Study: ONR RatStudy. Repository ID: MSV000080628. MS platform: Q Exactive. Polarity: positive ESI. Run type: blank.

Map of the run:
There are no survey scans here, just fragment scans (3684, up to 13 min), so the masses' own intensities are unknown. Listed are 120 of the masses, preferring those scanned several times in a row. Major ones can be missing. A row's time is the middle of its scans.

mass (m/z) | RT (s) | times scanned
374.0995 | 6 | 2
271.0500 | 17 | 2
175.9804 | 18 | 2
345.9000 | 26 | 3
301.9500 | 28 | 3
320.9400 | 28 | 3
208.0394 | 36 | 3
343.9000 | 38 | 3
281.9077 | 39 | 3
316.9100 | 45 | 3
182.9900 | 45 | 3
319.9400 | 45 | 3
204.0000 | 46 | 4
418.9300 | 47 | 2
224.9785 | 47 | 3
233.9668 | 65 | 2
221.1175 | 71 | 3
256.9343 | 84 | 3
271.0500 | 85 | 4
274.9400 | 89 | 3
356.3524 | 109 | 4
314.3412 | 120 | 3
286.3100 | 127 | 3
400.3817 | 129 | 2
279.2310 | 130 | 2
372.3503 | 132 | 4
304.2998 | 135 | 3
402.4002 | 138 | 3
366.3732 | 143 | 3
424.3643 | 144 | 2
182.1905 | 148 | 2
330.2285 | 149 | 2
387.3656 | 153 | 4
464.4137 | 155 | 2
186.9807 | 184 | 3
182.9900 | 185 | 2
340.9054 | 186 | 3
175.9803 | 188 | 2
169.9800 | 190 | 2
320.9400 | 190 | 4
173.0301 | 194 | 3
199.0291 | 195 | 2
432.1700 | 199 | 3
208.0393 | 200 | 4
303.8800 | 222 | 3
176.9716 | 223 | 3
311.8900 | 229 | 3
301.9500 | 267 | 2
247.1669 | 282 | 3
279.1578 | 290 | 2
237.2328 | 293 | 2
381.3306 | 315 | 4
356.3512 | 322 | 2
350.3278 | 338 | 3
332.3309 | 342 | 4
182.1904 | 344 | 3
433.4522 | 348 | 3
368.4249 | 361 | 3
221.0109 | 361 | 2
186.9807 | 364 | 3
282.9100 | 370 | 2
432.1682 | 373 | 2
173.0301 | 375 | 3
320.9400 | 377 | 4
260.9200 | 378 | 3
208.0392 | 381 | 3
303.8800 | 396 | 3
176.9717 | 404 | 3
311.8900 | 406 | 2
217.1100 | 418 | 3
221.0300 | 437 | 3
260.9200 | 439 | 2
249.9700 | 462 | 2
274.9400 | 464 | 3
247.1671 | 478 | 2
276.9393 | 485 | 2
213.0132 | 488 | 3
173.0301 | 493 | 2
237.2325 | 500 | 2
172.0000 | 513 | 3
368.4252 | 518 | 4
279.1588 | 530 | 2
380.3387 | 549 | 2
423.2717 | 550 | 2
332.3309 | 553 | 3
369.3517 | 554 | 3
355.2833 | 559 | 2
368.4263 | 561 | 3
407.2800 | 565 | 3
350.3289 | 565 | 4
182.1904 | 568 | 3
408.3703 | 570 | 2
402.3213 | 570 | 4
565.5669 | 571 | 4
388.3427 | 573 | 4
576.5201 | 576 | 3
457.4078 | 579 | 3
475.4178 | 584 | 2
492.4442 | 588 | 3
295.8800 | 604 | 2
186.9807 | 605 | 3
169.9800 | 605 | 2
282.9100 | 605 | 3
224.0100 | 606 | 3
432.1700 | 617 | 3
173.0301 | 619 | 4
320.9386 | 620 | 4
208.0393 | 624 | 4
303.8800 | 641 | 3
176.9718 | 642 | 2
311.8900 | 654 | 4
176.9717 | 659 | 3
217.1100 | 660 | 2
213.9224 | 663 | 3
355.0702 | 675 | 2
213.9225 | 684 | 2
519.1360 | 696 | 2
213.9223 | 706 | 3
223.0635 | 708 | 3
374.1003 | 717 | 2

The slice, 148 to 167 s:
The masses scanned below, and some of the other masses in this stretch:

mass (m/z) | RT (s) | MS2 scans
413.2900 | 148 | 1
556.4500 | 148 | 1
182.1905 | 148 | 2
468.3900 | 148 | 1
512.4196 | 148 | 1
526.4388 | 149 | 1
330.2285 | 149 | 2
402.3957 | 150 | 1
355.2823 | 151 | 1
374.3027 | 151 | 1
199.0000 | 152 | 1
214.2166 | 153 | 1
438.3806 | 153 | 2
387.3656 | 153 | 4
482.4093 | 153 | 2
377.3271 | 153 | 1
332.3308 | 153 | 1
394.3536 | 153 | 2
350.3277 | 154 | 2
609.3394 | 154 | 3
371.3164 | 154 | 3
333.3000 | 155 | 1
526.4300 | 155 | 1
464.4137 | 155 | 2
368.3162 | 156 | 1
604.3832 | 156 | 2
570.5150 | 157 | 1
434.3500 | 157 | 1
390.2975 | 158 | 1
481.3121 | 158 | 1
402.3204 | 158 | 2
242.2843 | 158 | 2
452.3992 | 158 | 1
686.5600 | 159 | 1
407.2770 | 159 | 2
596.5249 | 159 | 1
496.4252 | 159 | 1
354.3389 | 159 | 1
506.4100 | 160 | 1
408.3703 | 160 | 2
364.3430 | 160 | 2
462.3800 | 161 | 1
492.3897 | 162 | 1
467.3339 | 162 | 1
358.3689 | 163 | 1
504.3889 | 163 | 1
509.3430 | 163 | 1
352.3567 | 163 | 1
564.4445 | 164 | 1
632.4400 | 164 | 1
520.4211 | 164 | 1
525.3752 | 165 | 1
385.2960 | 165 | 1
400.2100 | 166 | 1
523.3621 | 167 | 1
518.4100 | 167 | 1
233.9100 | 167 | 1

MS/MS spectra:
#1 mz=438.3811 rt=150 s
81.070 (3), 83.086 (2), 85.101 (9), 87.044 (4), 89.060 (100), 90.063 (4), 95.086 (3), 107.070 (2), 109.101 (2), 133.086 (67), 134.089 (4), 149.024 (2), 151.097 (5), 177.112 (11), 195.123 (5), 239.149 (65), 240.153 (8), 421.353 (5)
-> C23H52NO6+; most likely C23H48O6 as [M+NH4]+. No structure assigned. Likely class: Organooxygen compounds.
Candidates for C23H48O6 [M+NH4]+, with the chance of each:
- 2-[2-[2-[2-(2-tridecoxyethoxy)ethoxy]ethoxy]ethoxy]ethanol, CCCCCCCCCCCCCOCCOCCOCCOCCOCCO, p=22%
- CCCCCCCCCCCC(C)OCCOCCOCCOCCOCCO (in silico), p=5%
- not listed, p=73%
Fragment ions:
- 85.101 C6H13+
- 151.097 C6H15O4+
- 195.123 C8H19O5+
- 239.149 C10H23O6+
- 421.353 C23H49O6+

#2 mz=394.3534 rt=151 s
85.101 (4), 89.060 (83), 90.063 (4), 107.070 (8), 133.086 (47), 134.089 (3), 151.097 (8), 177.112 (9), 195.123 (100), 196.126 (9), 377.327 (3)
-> C21H48NO5+; most likely C21H44O5 as [M+NH4]+. No structure assigned.
Candidates for C21H44O5 [M+NH4]+, with the chance of each:
- 2-[2-[2-(2-tridecoxyethoxy)ethoxy]ethoxy]ethanol, CCCCCCCCCCCCCOCCOCCOCCOCCO, p=9%
- 2-[2-[2-(2-tridecan-7-yloxyethoxy)ethoxy]ethoxy]ethanol, CCCCCCC(CCCCCC)OCCOCCOCCOCCO, p=6%
- CCCCCCCCCCCC(C)OCCOCCOCCOCCO (in silico), p=4%
- not listed, p=81%
Fragment ions:
- 85.101 C6H13+
- 107.070 C4H11O3+
- 151.097 C6H15O4+
- 195.123 C8H19O5+

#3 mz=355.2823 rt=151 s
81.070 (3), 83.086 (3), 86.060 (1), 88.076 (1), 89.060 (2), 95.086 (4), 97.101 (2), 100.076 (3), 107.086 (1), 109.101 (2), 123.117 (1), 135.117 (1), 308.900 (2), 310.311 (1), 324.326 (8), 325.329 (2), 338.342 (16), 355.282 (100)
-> The ion is C19H40NaO4+. This ion alone may not settle the call.

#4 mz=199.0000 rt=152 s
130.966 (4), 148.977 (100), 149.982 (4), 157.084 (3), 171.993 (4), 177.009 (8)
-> Likely inorganic or metal-containing ion. A better scan would help confirm this.

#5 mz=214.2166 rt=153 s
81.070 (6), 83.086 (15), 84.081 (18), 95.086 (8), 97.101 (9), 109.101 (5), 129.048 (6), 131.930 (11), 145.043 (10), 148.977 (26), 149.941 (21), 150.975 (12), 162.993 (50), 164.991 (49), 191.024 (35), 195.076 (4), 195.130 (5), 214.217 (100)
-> Ion formula probably C13H28NO+.

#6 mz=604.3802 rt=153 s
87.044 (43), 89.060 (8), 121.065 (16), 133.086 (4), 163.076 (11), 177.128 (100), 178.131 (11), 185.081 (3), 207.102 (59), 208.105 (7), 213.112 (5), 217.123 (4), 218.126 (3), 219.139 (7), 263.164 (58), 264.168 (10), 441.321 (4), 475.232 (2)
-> [M+NH4]+ of C34H50O8: Cc1cc(CCC(=O)OCCOCCOCCOC(=O)CCc2cc(C)c(O)c(C(C)(C)C)c2)cc(C(C)(C)C)c1O, or an isomer much like it.
Candidates for C34H50O8 [M+NH4]+, with the chance of each:
- Cc1cc(CCC(=O)OCCOCCOCCOC(=O)CCc2cc(C)c(O)c(C(C)(C)C)c2)cc(C(C)(C)C)c1O, p=42%
- not listed, p=58%
Fragment ions:
- 87.044 C4H7O2+
- 121.065 C8H9O+
- 163.076 C10H11O2+
- 177.128 C12H17O+
- 207.102 C12H15O3+
- 213.112 C11H17O4+
- 219.139 C14H19O2+
- 263.164 C16H23O3+

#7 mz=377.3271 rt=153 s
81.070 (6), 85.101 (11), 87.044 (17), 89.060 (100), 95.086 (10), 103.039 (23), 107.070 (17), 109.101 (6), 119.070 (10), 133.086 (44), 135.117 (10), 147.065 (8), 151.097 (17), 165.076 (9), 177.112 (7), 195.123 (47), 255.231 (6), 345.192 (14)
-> Comes out with scan 2, and together they fit one molecule, C21H44O5, as [M+NH4]+ there and [M+H]+ here. Tentatively 2-[2-[2-(2-tridecoxyethoxy)ethoxy]ethoxy]ethanol, CCCCCCCCCCCCCOCCOCCOCCOCCO or a related isomer (C21H44O5, [M+H]+). Likely class: Organooxygen compounds.
Fragment ions:
- 81.070 C6H9+
- 85.101 C6H13+
- 87.044 C4H7O2+
- 95.086 C7H11+
- 103.039 C4H7O3+
- 107.070 C4H11O3+
- 109.101 C8H13+
- 119.070 C5H11O3+
- 135.117 C10H15+
- 147.065 C6H11O4+
- 151.097 C6H15O4+
- 165.076 C6H13O5+
- 195.123 C8H19O5+

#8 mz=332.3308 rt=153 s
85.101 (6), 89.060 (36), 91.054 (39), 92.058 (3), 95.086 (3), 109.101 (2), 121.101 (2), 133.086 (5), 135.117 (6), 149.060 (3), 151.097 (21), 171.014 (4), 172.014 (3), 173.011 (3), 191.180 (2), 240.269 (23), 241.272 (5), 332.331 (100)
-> Likely Benzyl-dimethyl-tetradecylammonium, CCCCCCCCCCCCCC[N+](C)(C)Cc1ccccc1 or a close isomer (C23H42N, [M]+).
Candidates for C23H42N [M]+, with the chance of each:
- Benzyl-dimethyl-tetradecylammonium, CCCCCCCCCCCCCC[N+](C)(C)Cc1ccccc1, p=44%
- not listed, p=56%
Fragment ions:
- 85.101 C6H13+
- 91.054 C7H7+
- 95.086 C7H11+
- 109.101 C8H13+
- 121.101 C9H13+
- 135.117 C10H15+
- 191.180 C14H23+
- 240.269 C16H34N+
- 332.331 C23H42N+ precursor

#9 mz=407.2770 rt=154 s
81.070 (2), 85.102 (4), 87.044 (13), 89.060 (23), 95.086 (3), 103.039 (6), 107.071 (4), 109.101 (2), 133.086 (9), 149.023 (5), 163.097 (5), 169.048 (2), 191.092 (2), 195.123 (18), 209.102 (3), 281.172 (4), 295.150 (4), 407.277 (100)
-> C22H40NaO5+; most likely C22H40O5 as [M+Na]+. No structure assigned. This ion alone may not settle the call.
Fragment ions:
- 81.070 C6H9+
- 85.102 C6H13+
- 87.044 C4H7O2+
- 95.086 C7H11+
- 103.039 C4H7O3+
- 107.071 C4H11O3+
- 109.101 C8H13+
- 163.097 C7H15O4+
- 169.048 C6H10NaO4+
- 191.092 C8H15O5+
- 195.123 C8H19O5+
- 281.172 C14H26NaO4+
- 295.150 C14H24NaO5+
- 407.277 C22H40NaO5+ precursor

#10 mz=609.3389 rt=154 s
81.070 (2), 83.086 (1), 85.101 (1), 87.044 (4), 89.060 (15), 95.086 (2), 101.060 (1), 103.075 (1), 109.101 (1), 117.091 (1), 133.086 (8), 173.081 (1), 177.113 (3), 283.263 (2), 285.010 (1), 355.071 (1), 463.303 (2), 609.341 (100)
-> Likely Cc1cc(CCC(=O)OCCOCCOCCOC(=O)CCc2cc(C)c(O)c(C(C)(C)C)c2)cc(C(C)(C)C)c1O (C34H50O8, [M+Na]+). Likely class: Benzene and substituted derivatives. This ion alone may not settle the call.
Fragment ions:
- 81.070 C6H9+
- 83.086 C6H11+
- 85.101 C6H13+
- 87.044 C4H7O2+
- 95.086 C7H11+
- 101.060 C5H9O2+
- 103.075 C5H11O2+
- 109.101 C8H13+
- 117.091 C6H13O2+
- 173.081 C8H13O4+
- 283.263 C18H35O2+
- 609.341 C34H50NaO8+ precursor

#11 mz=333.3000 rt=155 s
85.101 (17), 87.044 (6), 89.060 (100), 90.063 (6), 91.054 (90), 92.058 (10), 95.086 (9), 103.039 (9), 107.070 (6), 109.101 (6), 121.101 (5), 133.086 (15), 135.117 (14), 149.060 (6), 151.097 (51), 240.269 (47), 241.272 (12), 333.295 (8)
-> C19H41O4+; most likely C19H40O4 as [M+H]+. No structure assigned.
Candidates for C19H40O4 [M+H]+, with the chance of each:
- 2-[2-(2-tridecoxyethoxy)ethoxy]ethanol, CCCCCCCCCCCCCOCCOCCOCCO, p=56%
- 2-[2-[2-(11-methyldodecoxy)ethoxy]ethoxy]ethanol, CC(C)CCCCCCCCCCOCCOCCOCCO, p=4%
- not listed, p=40%
Fragment ions:
- 85.101 C6H13+
- 87.044 C4H7O2+
- 91.054 C7H7+
- 95.086 C7H11+
- 103.039 C4H7O3+
- 107.070 C4H11O3+
- 109.101 C8H13+
- 121.101 C9H13+
- 135.117 C10H15+
- 151.097 C6H15O4+

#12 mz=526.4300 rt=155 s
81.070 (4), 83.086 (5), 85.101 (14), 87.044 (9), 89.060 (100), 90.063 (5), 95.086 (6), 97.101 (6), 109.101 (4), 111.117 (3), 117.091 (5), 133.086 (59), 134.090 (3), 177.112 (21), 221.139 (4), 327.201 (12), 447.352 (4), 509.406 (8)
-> C27H60NO8+; most likely C27H56O8 as [M+NH4]+. No structure assigned.
Candidates for C27H56O8 [M+NH4]+, with the chance of each:
- CCCCCCCCCCCCCOCCOCCOCCOCCOCCOCCOCCO, p=19%
- CCCCCCCCCCCC(C)OCCOCCOCCOCCOCCOCCOCCO (in silico), p=10%
- not listed, p=71%
Fragment ions:
- 81.070 C6H9+
- 83.086 C6H11+
- 85.101 C6H13+
- 87.044 C4H7O2+
- 95.086 C7H11+
- 97.101 C7H13+
- 117.091 C6H13O2+
- 327.201 C14H31O8+
- 509.406 C27H57O8+

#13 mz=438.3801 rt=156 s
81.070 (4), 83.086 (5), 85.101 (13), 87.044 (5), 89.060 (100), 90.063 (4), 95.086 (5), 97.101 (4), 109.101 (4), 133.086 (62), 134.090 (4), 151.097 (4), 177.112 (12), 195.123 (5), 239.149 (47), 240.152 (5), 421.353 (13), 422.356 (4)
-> C23H52NO6+; most likely C23H48O6 as [M+NH4]+. No structure assigned. Likely class: Organooxygen compounds.
Fragment ions:
- 81.070 C6H9+
- 83.086 C6H11+
- 85.101 C6H13+
- 87.044 C4H7O2+
- 95.086 C7H11+
- 97.101 C7H13+
- 151.097 C6H15O4+
- 195.123 C8H19O5+
- 239.149 C10H23O6+
- 421.353 C23H49O6+

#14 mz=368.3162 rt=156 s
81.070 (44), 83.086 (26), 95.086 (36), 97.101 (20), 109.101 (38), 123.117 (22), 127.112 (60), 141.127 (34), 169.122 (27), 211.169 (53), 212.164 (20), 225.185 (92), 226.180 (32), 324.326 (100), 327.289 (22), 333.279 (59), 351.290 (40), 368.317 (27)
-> Ion formula probably C22H42NO3+.
Fragment ions:
- 81.070 C6H9+
- 83.086 C6H11+
- 95.086 C7H11+
- 97.101 C7H13+
- 109.101 C8H13+
- 123.117 C9H15+
- 127.112 C8H15O+
- 141.127 C9H17O+
- 169.122 C10H17O2+
- 211.169 C13H23O2+
- 212.164 C12H22NO2+
- 225.185 C14H25O2+
- 226.180 C13H24NO2+
- 324.326 C21H42NO+
- 327.289 C20H39O3+
- 333.279 C22H37O2+
- 351.290 C22H39O3+
- 368.317 C22H42NO3+ precursor

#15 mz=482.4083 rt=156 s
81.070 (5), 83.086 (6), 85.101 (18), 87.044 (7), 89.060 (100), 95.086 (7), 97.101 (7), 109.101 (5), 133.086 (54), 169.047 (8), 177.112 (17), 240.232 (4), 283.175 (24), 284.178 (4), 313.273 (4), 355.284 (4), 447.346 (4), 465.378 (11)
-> C25H56NO7+; most likely C25H52O7 as [M+NH4]+. No structure assigned. Likely class: Organooxygen compounds.
Fragment ions:
- 81.070 C6H9+
- 83.086 C6H11+
- 85.101 C6H13+
- 87.044 C4H7O2+
- 95.086 C7H11+
- 97.101 C7H13+
- 109.101 C8H13+
- 240.232 C15H30NO+
- 283.175 C12H27O7+
- 465.378 C25H53O7+

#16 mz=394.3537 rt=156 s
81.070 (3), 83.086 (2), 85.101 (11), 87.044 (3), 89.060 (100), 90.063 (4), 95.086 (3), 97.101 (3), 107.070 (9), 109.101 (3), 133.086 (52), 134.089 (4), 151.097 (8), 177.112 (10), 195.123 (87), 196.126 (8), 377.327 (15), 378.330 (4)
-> Elutes with scan 7, and the two masses fit one molecule, C21H44O5, as [M+H]+ there and [M+NH4]+ here. So this ion is probably C21H48NO5+.
Fragment ions:
- 85.101 C6H13+
- 107.070 C4H11O3+
- 151.097 C6H15O4+
- 195.123 C8H19O5+
- 377.327 C21H45O5+

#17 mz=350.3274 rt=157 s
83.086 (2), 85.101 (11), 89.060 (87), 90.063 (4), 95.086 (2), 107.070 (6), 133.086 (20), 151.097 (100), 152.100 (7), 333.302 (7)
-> Comes out with scan 11, and the two masses fit one molecule, C19H40O4, as [M+H]+ there and [M+NH4]+ here. Tentatively 2-[2-(2-tridecoxyethoxy)ethoxy]ethanol, CCCCCCCCCCCCCOCCOCCOCCO or a related isomer (C19H40O4, [M+NH4]+). Likely class: Organooxygen compounds.
Candidates for C19H40O4 [M+NH4]+, with the chance of each:
- 2-[2-(2-tridecoxyethoxy)ethoxy]ethanol, CCCCCCCCCCCCCOCCOCCOCCO, p=31%
- 2-[2-(2-tridecan-2-yloxyethoxy)ethoxy]ethanol, CCCCCCCCCCCC(C)OCCOCCOCCO, p=9%
- not listed, p=60%
Fragment ions:
- 85.101 C6H13+
- 107.070 C4H11O3+
- 151.097 C6H15O4+
- 333.302 C19H41O4+

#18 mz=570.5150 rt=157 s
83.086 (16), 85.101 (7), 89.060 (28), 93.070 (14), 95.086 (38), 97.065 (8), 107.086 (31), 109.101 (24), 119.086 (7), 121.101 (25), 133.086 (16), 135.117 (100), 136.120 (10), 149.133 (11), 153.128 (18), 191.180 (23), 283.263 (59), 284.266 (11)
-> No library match. No formula scored well.

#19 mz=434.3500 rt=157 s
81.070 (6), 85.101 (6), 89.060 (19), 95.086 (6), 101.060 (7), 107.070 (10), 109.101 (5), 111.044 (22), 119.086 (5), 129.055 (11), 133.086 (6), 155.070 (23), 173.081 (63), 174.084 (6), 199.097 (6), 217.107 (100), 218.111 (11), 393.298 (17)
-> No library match. Formula candidates: C23H48NO6+ 0.10.

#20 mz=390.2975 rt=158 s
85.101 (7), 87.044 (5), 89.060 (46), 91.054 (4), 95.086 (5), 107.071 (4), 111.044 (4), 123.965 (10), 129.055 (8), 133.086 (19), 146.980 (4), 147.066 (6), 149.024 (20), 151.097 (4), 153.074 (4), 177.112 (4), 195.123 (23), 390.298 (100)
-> Ion formula probably C22H41NNaO3+. This ion alone may not settle the call.
Fragment ions:
- 85.101 C6H13+
- 87.044 C4H7O2+
- 91.054 C7H7+
- 95.086 C7H11+
- 107.071 C4H11O3+
- 111.044 C6H7O2+
- 129.055 C6H9O3+
- 390.298 C22H41NNaO3+ precursor

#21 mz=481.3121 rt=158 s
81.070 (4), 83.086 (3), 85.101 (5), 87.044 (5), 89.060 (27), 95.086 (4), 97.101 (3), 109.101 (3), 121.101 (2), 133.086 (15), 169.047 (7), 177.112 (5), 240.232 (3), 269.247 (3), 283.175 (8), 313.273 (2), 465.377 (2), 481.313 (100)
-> Ion formula probably C25H46NaO7+. The call may need more than this one scan.
Fragment ions:
- 81.070 C6H9+
- 83.086 C6H11+
- 85.101 C6H13+
- 87.044 C4H7O2+
- 95.086 C7H11+
- 97.101 C7H13+
- 109.101 C8H13+
- 121.101 C9H13+
- 169.047 C6H10NaO4+
- 269.247 C17H33O2+
- 283.175 C12H27O7+
- 313.273 C19H37O3+
- 481.313 C25H46NaO7+ precursor

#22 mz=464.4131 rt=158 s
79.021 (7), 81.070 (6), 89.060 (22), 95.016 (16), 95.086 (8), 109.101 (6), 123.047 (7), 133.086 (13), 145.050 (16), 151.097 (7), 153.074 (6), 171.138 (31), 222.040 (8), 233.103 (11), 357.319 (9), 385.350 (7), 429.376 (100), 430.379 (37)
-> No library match. No formula scored well. Mass differences fit H2O + NH3 to 429.376.

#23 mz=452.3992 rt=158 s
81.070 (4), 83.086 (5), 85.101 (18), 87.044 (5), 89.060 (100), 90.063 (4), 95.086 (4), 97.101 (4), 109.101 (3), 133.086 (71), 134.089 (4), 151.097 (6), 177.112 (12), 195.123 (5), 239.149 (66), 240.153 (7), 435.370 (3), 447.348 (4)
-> Tentatively CCCCCCCCCCCCCCOCCOCCOCCOCCOCCO or a related isomer (C24H50O6, [M+NH4]+).
Fragment ions:
- 83.086 C6H11+
- 85.101 C6H13+
- 87.044 C4H7O2+
- 97.101 C7H13+
- 151.097 C6H15O4+
- 195.123 C8H19O5+
- 239.149 C10H23O6+

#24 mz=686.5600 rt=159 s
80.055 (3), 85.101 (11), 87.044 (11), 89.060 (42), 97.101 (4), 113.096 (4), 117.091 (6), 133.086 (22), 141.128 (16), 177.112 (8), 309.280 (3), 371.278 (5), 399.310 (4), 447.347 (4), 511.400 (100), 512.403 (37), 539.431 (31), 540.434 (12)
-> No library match. Formula candidates: C39H76NO8+ 0.20.

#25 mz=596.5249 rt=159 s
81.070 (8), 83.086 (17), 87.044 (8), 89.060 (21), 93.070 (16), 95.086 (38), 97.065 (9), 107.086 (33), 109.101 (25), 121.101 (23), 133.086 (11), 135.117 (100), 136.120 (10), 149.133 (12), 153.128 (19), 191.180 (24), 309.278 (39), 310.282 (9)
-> C36H70NO5+; most likely C36H66O5 as [M+NH4]+. No structure assigned.
Fragment ions:
- 81.070 C6H9+
- 83.086 C6H11+
- 87.044 C4H7O2+
- 93.070 C7H9+
- 95.086 C7H11+
- 97.065 C6H9O+
- 107.086 C8H11+
- 109.101 C8H13+
- 121.101 C9H13+
- 135.117 C10H15+
- 149.133 C11H17+
- 153.128 C10H17O+
- 191.180 C14H23+
- 309.278 C20H37O2+

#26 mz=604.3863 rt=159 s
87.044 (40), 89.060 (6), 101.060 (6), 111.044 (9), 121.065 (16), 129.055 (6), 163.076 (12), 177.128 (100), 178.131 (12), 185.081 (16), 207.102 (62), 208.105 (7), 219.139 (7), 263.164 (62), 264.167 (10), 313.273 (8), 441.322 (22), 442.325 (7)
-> [M+NH4]+ of C34H50O8: Cc1cc(CCC(=O)OCCOCCOCCOC(=O)CCc2cc(C)c(O)c(C(C)(C)C)c2)cc(C(C)(C)C)c1O, or an isomer much like it.
Candidates for C34H50O8 [M+NH4]+, with the chance of each:
- Cc1cc(CCC(=O)OCCOCCOCCOC(=O)CCc2cc(C)c(O)c(C(C)(C)C)c2)cc(C(C)(C)C)c1O, p=41%
- not listed, p=59%
Fragment ions:
- 87.044 C4H7O2+
- 101.060 C5H9O2+
- 111.044 C6H7O2+
- 121.065 C8H9O+
- 129.055 C6H9O3+
- 163.076 C10H11O2+
- 177.128 C12H17O+
- 185.081 C9H13O4+
- 207.102 C12H15O3+
- 219.139 C14H19O2+
- 263.164 C16H23O3+
- 313.273 C19H37O3+
- 441.322 C25H45O6+

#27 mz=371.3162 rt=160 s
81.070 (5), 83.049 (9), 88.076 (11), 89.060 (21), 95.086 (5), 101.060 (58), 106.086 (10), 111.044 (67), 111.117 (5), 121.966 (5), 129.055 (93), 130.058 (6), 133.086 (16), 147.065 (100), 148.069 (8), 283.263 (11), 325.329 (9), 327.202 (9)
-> Likely Di(2-ethylhexyl) adipate, CCCCC(CC)COC(=O)CCCCC(=O)OCC(CC)CCCC (C22H42O4, [M+H]+). A better scan would help confirm this.
Candidates for C22H42O4 [M+H]+, with the chance of each:
- Di(2-ethylhexyl) adipate, CCCCC(CC)COC(=O)CCCCC(=O)OCC(CC)CCCC, p=77%
- not listed, p=23%
Fragment ions:
- 81.070 C6H9+
- 83.049 C5H7O+
- 95.086 C7H11+
- 101.060 C5H9O2+
- 111.044 C6H7O2+
- 111.117 C8H15+
- 129.055 C6H9O3+
- 147.065 C6H11O4+
- 283.263 C18H35O2+

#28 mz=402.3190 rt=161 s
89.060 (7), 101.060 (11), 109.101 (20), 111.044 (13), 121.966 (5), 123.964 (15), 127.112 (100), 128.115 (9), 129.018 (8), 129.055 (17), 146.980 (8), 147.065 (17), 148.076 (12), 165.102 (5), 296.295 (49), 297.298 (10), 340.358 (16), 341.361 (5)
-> Comes out with scan 9, and together they fit one molecule, C22H40O5, as [M+Na]+ there and [M+NH4]+ here. So this ion is probably C22H44NO5+.
Fragment ions:
- 101.060 C5H9O2+
- 109.101 C8H13+
- 111.044 C6H7O2+
- 127.112 C8H15O+
- 129.018 C5H5O4+
- 129.055 C6H9O3+
- 147.065 C6H11O4+
- 296.295 C19H38NO+

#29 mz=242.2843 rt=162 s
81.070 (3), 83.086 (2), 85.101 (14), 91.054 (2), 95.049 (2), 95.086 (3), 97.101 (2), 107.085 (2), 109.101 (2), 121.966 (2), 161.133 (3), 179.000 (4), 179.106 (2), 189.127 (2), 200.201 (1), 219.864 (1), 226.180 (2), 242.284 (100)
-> Ion formula probably C16H36N+.

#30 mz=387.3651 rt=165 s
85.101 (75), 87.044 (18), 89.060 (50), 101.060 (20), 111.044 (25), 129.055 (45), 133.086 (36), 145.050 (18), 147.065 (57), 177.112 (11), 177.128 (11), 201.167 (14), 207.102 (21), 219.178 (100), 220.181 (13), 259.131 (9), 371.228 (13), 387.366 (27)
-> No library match. No formula scored well.

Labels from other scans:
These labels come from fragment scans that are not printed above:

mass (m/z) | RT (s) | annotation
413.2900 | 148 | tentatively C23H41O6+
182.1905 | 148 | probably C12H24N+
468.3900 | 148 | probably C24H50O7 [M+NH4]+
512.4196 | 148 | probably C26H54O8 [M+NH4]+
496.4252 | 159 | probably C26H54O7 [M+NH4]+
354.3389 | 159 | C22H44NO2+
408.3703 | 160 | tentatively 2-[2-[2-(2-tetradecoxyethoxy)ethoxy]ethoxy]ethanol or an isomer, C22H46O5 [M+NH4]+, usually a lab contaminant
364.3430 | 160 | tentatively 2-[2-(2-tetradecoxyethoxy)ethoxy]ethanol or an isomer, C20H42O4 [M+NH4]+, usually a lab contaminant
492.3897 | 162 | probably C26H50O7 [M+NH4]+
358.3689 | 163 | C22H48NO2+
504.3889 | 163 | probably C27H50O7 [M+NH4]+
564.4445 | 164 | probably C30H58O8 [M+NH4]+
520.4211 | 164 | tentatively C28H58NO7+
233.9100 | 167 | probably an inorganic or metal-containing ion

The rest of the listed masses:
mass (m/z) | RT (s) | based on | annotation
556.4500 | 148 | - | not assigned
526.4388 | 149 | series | probably a PEG-type polymer or detergent, in a series 44.026 Da apart in neutral mass
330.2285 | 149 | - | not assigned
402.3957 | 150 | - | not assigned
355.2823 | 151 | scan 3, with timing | probably [M+Na]+ of the molecule that gives 350.3277 (tentatively 2-[2-(2-tridecoxyethoxy)ethoxy]ethanol or an isomer), usually a lab contaminant
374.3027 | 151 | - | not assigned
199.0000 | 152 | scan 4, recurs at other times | probably an inorganic or metal-containing ion (perhaps background, or a peak's tail)
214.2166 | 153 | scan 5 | tentatively C13H28NO+
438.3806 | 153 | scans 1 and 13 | probably C23H48O6 [M+NH4]+, in a PEG-type series, so probably a contaminant
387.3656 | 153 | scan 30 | not assigned
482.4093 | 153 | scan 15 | probably C25H52O7 [M+NH4]+, in a PEG-type series, so probably a contaminant
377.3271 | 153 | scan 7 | tentatively 2-[2-[2-(2-tridecoxyethoxy)ethoxy]ethoxy]ethanol or an isomer, C21H44O5 [M+H]+, usually a lab contaminant
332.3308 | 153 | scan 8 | likely Benzyl-dimethyl-tetradecylammonium or an isomer, C23H42N [M]+, usually a lab contaminant
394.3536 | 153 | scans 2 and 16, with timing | probably [M+NH4]+ of the molecule that gives 377.3271 (C21H44O5), usually a lab contaminant
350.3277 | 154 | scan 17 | tentatively 2-[2-(2-tridecoxyethoxy)ethoxy]ethanol or an isomer, C19H40O4 [M+NH4]+, usually a lab contaminant
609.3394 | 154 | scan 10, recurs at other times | likely Cc1cc(CCC(=O)OCCOCCOCCOC(=O)CCc2cc(C)c(O)c(C(C)(C)C)c2)cc(C(C)(C)C)c1O, C34H50O8 [M+Na]+, usually a lab contaminant (perhaps background, or a peak's tail)
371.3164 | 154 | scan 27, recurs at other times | likely Di(2-ethylhexyl) adipate, C22H42O4 [M+H]+, usually a lab contaminant (perhaps background, or a peak's tail)
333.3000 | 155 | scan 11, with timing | probably [M+H]+ of the molecule that gives 350.3277 (tentatively 2-[2-(2-tridecoxyethoxy)ethoxy]ethanol or an isomer), usually a lab contaminant
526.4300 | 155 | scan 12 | probably C27H56O8 [M+NH4]+
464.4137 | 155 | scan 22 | not assigned
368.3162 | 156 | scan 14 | tentatively C22H42NO3+
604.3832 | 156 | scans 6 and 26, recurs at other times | Cc1cc(CCC(=O)OCCOCCOCCOC(=O)CCc2cc(C)c(O)c(C(C)(C)C)c2)cc(C(C)(C)C)c1O or an isomer, C34H50O8 [M+NH4]+, usually a lab contaminant (perhaps background, or a peak's tail)
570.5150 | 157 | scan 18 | not assigned
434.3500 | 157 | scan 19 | not assigned
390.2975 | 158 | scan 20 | tentatively C22H41NNaO3+
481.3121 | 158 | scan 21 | tentatively C25H46NaO7+
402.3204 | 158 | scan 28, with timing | probably [M+NH4]+ of the molecule that gives 407.2770 (C22H40O5)
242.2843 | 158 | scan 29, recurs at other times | tentatively C16H36N+ (perhaps background, or a peak's tail)
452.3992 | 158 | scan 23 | tentatively CCCCCCCCCCCCCCOCCOCCOCCOCCOCCO or an isomer, C24H50O6 [M+NH4]+, usually a lab contaminant
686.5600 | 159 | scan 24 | not assigned
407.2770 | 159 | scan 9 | probably C22H40O5 [M+Na]+
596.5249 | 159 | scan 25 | probably C36H66O5 [M+NH4]+
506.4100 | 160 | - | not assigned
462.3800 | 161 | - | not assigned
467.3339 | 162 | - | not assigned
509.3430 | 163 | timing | probably [M+Na]+ of the molecule that gives 504.3889 (C27H50O7)
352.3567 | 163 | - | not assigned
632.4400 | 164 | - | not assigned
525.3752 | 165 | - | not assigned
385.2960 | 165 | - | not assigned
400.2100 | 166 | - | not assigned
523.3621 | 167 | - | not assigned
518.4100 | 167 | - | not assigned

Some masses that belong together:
- At 153 s, 2 masses probably come from one molecule, tentatively 2-[2-[2-(2-tridecoxyethoxy)ethoxy]ethoxy]ethanol or an isomer (C21H44O5), usually a lab contaminant: 377.3271 [M+H]+ and 394.3536 [M+NH4]+.
- At 154 s, 3 masses probably come from one molecule, tentatively 2-[2-(2-tridecoxyethoxy)ethoxy]ethanol or an isomer (C19H40O4), usually a lab contaminant: 350.3277 [M+NH4]+, 333.3000 [M+H]+ and 355.2823 [M+Na]+.
- At 159 s, 2 masses probably come from one molecule, C22H40O5: 407.2770 [M+Na]+ and 402.3204 [M+NH4]+.
- At 163 s, 2 masses probably come from one molecule, C27H50O7: 504.3889 [M+NH4]+ and 509.3430 [M+Na]+.